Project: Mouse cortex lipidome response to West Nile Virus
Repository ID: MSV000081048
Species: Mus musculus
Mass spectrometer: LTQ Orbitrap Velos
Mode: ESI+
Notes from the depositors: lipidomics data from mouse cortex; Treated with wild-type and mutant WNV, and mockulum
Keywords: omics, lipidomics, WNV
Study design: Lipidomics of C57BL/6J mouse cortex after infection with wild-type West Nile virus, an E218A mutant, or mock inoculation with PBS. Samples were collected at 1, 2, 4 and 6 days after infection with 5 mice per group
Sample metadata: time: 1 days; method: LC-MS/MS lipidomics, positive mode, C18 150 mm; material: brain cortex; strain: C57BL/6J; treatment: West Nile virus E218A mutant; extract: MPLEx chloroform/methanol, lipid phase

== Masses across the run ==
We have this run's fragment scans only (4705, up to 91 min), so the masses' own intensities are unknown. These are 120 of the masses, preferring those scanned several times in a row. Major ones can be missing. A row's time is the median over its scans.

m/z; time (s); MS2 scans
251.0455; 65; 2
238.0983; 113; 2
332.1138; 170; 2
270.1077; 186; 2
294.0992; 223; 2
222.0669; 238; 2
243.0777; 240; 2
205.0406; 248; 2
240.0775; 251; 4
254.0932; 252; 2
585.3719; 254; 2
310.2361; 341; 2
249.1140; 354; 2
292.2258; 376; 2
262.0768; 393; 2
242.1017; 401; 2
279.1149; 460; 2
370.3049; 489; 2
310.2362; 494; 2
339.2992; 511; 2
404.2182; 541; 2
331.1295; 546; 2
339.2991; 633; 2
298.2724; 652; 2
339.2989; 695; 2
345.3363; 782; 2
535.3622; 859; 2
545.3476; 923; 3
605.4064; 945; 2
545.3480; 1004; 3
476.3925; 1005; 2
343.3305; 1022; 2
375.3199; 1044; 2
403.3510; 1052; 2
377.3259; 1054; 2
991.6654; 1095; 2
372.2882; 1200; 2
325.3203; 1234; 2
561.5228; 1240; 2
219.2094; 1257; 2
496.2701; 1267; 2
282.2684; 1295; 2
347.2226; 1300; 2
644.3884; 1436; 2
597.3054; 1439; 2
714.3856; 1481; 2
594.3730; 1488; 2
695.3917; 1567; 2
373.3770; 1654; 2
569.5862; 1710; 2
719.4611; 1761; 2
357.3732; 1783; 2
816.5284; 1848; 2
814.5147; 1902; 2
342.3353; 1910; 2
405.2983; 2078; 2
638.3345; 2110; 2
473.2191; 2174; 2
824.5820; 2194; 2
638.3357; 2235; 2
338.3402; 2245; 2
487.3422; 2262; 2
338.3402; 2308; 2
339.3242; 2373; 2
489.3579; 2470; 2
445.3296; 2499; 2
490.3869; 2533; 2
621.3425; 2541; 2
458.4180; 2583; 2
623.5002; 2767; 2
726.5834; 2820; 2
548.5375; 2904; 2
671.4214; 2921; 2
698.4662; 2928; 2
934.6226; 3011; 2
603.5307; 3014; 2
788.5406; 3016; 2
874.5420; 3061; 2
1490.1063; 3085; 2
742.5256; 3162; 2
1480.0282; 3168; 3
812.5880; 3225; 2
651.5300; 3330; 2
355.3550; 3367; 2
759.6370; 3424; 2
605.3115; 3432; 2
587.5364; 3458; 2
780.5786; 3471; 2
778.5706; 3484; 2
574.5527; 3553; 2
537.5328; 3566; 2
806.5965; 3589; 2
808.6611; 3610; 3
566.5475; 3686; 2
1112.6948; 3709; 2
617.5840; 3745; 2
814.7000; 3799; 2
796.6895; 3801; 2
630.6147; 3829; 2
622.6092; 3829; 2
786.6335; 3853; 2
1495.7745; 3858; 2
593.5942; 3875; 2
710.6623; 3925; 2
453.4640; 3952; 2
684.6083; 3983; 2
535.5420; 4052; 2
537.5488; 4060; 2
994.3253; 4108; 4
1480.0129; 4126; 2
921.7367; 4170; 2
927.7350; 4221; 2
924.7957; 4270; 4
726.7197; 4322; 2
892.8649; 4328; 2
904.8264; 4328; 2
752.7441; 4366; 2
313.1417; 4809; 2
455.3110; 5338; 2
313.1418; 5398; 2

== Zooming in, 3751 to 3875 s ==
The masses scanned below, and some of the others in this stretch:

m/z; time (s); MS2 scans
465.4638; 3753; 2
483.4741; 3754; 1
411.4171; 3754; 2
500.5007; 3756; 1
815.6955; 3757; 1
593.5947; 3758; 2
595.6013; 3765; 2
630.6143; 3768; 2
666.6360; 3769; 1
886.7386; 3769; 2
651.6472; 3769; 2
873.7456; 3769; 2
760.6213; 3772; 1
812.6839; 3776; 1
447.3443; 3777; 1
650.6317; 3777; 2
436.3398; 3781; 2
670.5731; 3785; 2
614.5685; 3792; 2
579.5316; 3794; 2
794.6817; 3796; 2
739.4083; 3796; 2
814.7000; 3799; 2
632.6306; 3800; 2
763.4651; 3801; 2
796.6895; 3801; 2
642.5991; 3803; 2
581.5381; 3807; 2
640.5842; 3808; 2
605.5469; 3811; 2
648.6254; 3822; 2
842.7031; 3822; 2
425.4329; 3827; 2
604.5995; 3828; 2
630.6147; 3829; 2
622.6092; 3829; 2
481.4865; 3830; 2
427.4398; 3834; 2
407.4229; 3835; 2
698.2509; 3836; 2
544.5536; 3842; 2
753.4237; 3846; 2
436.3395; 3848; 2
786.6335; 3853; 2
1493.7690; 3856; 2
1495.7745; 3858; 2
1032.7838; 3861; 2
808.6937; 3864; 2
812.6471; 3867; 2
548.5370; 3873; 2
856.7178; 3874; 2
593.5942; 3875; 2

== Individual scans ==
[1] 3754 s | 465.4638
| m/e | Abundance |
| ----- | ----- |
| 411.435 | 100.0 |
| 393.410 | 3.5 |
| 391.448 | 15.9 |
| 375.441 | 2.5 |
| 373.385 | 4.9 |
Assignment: Ion formula probably C31H61O2+. This ion alone may not settle the call.

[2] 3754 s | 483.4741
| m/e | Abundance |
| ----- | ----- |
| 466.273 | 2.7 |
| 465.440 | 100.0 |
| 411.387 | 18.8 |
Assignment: Ion formula probably C31H63O3+. This scan alone may not settle the call. Some main peaks are unassigned, so the spectrum may be mixed.

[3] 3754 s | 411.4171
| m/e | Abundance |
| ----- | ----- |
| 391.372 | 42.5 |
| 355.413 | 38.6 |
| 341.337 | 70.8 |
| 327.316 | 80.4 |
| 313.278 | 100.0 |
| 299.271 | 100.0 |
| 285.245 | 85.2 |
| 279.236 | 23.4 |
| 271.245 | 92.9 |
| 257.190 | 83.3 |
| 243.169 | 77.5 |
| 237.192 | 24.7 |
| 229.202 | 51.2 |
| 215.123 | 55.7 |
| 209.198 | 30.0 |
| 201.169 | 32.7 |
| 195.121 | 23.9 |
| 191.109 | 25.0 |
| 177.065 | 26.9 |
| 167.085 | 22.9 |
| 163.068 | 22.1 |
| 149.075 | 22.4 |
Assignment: Ion formula probably C27H55O2+. This scan alone may not settle the call. Some main peaks are unassigned, so the spectrum may be mixed.

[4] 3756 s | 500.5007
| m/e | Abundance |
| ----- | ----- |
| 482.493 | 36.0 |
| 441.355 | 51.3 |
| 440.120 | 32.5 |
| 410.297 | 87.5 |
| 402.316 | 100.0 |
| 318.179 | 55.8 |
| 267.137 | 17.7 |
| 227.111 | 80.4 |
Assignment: Ion formula probably C31H66NO3+. This ion alone may not settle the call.

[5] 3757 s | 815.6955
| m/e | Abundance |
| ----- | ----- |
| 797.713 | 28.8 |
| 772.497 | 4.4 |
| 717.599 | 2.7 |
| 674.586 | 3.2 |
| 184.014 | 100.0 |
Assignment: Ion formula probably C47H96N2O6P+. This scan alone may not settle the call.

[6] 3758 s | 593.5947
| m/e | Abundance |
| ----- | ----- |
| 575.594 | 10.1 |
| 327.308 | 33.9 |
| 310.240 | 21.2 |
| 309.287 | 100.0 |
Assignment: The ion is C38H77N2O2+. This scan alone may not settle the call.

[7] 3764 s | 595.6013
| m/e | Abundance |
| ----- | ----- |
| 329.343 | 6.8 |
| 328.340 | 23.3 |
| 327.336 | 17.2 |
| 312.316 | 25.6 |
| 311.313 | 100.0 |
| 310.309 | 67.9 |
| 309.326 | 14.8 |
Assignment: Ion formula probably C38H77N2O2+. What was isolated is the M+2 isotope of that ion.

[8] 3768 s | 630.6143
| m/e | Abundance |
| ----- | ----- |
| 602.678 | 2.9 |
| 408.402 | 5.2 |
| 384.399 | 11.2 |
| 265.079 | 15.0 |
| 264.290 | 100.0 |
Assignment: Ion formula probably C42H80NO2+. This scan alone may not settle the call. Some main peaks are unassigned, so the spectrum may be mixed.

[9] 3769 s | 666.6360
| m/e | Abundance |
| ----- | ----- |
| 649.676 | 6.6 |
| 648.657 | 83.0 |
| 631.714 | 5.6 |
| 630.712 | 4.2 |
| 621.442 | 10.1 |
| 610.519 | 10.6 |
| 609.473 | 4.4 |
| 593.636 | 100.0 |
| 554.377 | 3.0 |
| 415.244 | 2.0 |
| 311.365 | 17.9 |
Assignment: Ion formula probably C42H84NO4+.

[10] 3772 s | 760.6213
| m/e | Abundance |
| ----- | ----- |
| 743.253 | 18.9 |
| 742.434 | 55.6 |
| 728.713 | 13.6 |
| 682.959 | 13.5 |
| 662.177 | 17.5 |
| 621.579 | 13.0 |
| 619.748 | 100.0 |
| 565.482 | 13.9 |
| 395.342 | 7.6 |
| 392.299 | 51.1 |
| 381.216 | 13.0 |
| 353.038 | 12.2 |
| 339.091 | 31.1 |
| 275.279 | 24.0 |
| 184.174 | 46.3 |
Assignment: Ion formula probably C43H87NO7P+. This scan alone may not settle the call.

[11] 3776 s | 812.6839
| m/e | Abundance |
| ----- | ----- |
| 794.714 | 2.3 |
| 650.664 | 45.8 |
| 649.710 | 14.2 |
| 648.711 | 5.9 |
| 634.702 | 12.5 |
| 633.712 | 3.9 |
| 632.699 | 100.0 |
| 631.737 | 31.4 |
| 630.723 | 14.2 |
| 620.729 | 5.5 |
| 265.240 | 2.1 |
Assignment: Ion formula probably C48H92NO8+. What was isolated is the M+2 isotope of that ion.

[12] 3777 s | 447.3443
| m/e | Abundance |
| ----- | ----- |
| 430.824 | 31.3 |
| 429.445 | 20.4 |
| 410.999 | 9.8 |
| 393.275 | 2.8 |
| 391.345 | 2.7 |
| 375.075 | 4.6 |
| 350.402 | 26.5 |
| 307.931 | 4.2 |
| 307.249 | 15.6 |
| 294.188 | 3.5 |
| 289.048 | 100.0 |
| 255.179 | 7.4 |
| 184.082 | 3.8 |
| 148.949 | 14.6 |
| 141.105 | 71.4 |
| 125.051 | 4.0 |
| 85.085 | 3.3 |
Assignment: Ion formula probably C28H47O4+. This scan alone may not settle the call. Some main peaks are unassigned, so the spectrum may be mixed.

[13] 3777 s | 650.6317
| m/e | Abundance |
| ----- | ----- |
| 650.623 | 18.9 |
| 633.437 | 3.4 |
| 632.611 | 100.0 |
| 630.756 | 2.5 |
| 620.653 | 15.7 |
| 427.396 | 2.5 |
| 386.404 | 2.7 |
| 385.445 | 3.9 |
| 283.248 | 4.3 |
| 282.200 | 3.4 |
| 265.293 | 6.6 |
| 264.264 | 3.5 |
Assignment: Ion formula probably C42H82NO3+. What was isolated is the M+2 isotope of that ion.

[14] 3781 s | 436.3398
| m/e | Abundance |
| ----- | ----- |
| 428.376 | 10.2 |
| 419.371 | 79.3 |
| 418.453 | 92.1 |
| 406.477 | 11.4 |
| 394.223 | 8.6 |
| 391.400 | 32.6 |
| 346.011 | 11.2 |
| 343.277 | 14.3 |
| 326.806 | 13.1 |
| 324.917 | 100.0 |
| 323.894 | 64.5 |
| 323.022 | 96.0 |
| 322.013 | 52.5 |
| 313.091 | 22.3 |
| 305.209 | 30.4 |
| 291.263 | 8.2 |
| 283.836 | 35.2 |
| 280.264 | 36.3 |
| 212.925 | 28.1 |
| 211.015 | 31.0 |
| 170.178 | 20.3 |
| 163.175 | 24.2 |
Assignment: Ion formula probably C26H46NO4+. Some main peaks are unassigned, so the spectrum may be mixed.

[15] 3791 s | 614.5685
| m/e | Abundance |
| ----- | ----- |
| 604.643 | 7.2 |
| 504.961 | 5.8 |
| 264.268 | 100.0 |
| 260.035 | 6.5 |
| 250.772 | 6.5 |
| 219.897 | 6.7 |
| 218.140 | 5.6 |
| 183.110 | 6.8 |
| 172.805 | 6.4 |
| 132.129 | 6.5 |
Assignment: Ion formula probably C37H76NO5+.
Annotated peaks: 264.268 C18H34N+

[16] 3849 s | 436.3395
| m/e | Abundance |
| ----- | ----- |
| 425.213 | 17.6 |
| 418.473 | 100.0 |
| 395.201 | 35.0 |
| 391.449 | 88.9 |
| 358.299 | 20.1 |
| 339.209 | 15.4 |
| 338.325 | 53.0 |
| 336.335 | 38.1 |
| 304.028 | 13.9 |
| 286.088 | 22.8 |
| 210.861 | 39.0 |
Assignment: Ion formula probably C26H46NO4+. This scan alone may not settle the call.

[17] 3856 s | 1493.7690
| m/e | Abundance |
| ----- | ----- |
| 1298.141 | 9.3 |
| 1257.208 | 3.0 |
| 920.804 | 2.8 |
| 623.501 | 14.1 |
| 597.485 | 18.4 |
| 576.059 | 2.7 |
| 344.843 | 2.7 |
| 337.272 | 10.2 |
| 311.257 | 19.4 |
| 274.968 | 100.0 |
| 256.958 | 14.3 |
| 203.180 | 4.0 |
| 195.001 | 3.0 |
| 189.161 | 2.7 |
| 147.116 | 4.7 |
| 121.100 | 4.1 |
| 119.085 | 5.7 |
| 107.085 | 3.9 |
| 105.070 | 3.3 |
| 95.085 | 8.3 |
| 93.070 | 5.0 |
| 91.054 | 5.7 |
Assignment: Low-mass fragments fit 119.085 C9H11+, 95.085 C7H11+, 91.054 C7H7+.

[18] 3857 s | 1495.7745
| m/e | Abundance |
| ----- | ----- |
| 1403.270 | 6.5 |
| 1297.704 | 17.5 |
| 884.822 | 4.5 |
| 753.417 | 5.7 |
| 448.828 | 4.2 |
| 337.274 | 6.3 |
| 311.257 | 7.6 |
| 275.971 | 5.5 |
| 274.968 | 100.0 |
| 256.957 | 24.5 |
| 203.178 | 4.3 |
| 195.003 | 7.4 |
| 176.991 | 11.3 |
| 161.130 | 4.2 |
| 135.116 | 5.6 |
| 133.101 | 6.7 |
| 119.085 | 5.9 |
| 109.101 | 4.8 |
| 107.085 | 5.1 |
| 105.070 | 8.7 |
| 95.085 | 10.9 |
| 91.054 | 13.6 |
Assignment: Low-mass fragments fit 135.116 C10H15+, 133.101 C10H13+, 119.085 C9H11+, 107.085 C8H11+, 105.070 C8H9+, 95.085 C7H11+, 91.054 C7H7+.

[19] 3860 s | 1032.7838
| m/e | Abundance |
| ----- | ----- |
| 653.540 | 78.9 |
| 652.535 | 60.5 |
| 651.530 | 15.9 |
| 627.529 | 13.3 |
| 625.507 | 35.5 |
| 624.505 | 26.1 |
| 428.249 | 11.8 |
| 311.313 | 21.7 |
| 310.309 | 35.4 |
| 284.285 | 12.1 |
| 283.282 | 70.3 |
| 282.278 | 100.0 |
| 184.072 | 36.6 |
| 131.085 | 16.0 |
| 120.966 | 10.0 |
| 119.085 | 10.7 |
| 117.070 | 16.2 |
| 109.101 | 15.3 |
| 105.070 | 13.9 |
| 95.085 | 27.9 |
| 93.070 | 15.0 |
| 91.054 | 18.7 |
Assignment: Ion formula probably C61H109NO9P+. What was isolated is the M+2 isotope of that ion.

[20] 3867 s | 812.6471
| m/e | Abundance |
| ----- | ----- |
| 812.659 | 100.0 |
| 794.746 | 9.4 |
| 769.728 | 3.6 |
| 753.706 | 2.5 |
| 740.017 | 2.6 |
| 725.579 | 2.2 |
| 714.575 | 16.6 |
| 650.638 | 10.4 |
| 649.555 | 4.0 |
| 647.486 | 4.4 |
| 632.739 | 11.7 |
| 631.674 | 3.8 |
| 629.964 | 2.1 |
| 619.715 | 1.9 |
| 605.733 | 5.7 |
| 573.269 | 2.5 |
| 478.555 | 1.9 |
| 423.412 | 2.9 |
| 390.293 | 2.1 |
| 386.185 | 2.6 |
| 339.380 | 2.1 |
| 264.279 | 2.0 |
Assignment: The ion is C47H91NO7P+. This scan alone may not settle the call.

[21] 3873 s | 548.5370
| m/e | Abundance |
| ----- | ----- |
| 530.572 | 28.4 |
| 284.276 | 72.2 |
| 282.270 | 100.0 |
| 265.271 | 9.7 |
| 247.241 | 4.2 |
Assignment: The ion is C36H70NO2+. This scan alone may not settle the call. Some main peaks are unassigned, so the spectrum may be mixed.

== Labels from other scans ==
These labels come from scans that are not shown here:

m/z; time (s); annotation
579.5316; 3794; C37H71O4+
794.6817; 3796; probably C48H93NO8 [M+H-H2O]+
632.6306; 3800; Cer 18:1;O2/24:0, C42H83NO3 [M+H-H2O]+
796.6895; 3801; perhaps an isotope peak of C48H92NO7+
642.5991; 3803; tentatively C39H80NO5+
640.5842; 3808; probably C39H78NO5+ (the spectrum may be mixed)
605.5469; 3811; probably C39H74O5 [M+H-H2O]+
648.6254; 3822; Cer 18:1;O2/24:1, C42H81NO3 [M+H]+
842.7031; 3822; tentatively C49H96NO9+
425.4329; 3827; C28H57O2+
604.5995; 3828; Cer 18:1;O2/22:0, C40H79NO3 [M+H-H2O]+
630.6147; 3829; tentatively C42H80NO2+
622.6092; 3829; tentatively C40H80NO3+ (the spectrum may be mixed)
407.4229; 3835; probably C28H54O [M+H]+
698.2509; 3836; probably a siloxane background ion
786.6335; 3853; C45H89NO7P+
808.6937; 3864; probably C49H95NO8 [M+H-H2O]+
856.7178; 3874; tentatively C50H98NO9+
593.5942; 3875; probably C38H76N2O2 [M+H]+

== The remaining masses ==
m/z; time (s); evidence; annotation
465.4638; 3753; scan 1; tentatively C31H61O2+
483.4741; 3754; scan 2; tentatively C31H63O3+ (the spectrum may be mixed)
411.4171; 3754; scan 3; tentatively C27H55O2+ (the spectrum may be mixed)
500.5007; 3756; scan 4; tentatively C31H66NO3+
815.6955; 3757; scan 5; tentatively C47H96N2O6P+
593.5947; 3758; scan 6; probably C38H77N2O2+
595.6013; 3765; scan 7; perhaps an isotope peak of C38H77N2O2+
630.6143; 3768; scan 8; tentatively C42H80NO2+ (the spectrum may be mixed)
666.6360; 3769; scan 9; tentatively C42H84NO4+
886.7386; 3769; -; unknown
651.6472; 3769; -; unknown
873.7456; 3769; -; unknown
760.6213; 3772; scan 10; tentatively C43H87NO7P+
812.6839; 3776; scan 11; perhaps an isotope peak of C48H92NO8+
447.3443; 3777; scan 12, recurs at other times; tentatively C28H47O4+ (the spectrum may be mixed) (perhaps background, or a peak's tail)
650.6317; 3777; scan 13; perhaps an isotope peak of C42H82NO3+
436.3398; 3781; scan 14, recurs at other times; tentatively C26H46NO4+ (the spectrum may be mixed) (perhaps background, or a peak's tail)
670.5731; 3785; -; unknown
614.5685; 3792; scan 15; tentatively C37H76NO5+
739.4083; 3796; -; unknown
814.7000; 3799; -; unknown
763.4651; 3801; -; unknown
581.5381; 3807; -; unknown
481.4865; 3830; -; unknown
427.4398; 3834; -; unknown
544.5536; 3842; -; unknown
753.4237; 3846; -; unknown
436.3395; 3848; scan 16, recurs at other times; tentatively C26H46NO4+ (perhaps background, or a peak's tail)
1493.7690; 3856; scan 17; unknown
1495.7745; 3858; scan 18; unknown
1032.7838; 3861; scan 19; perhaps an isotope peak of C61H109NO9P+
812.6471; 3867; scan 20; probably C47H91NO7P+
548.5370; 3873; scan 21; probably C36H70NO2+ (the spectrum may be mixed)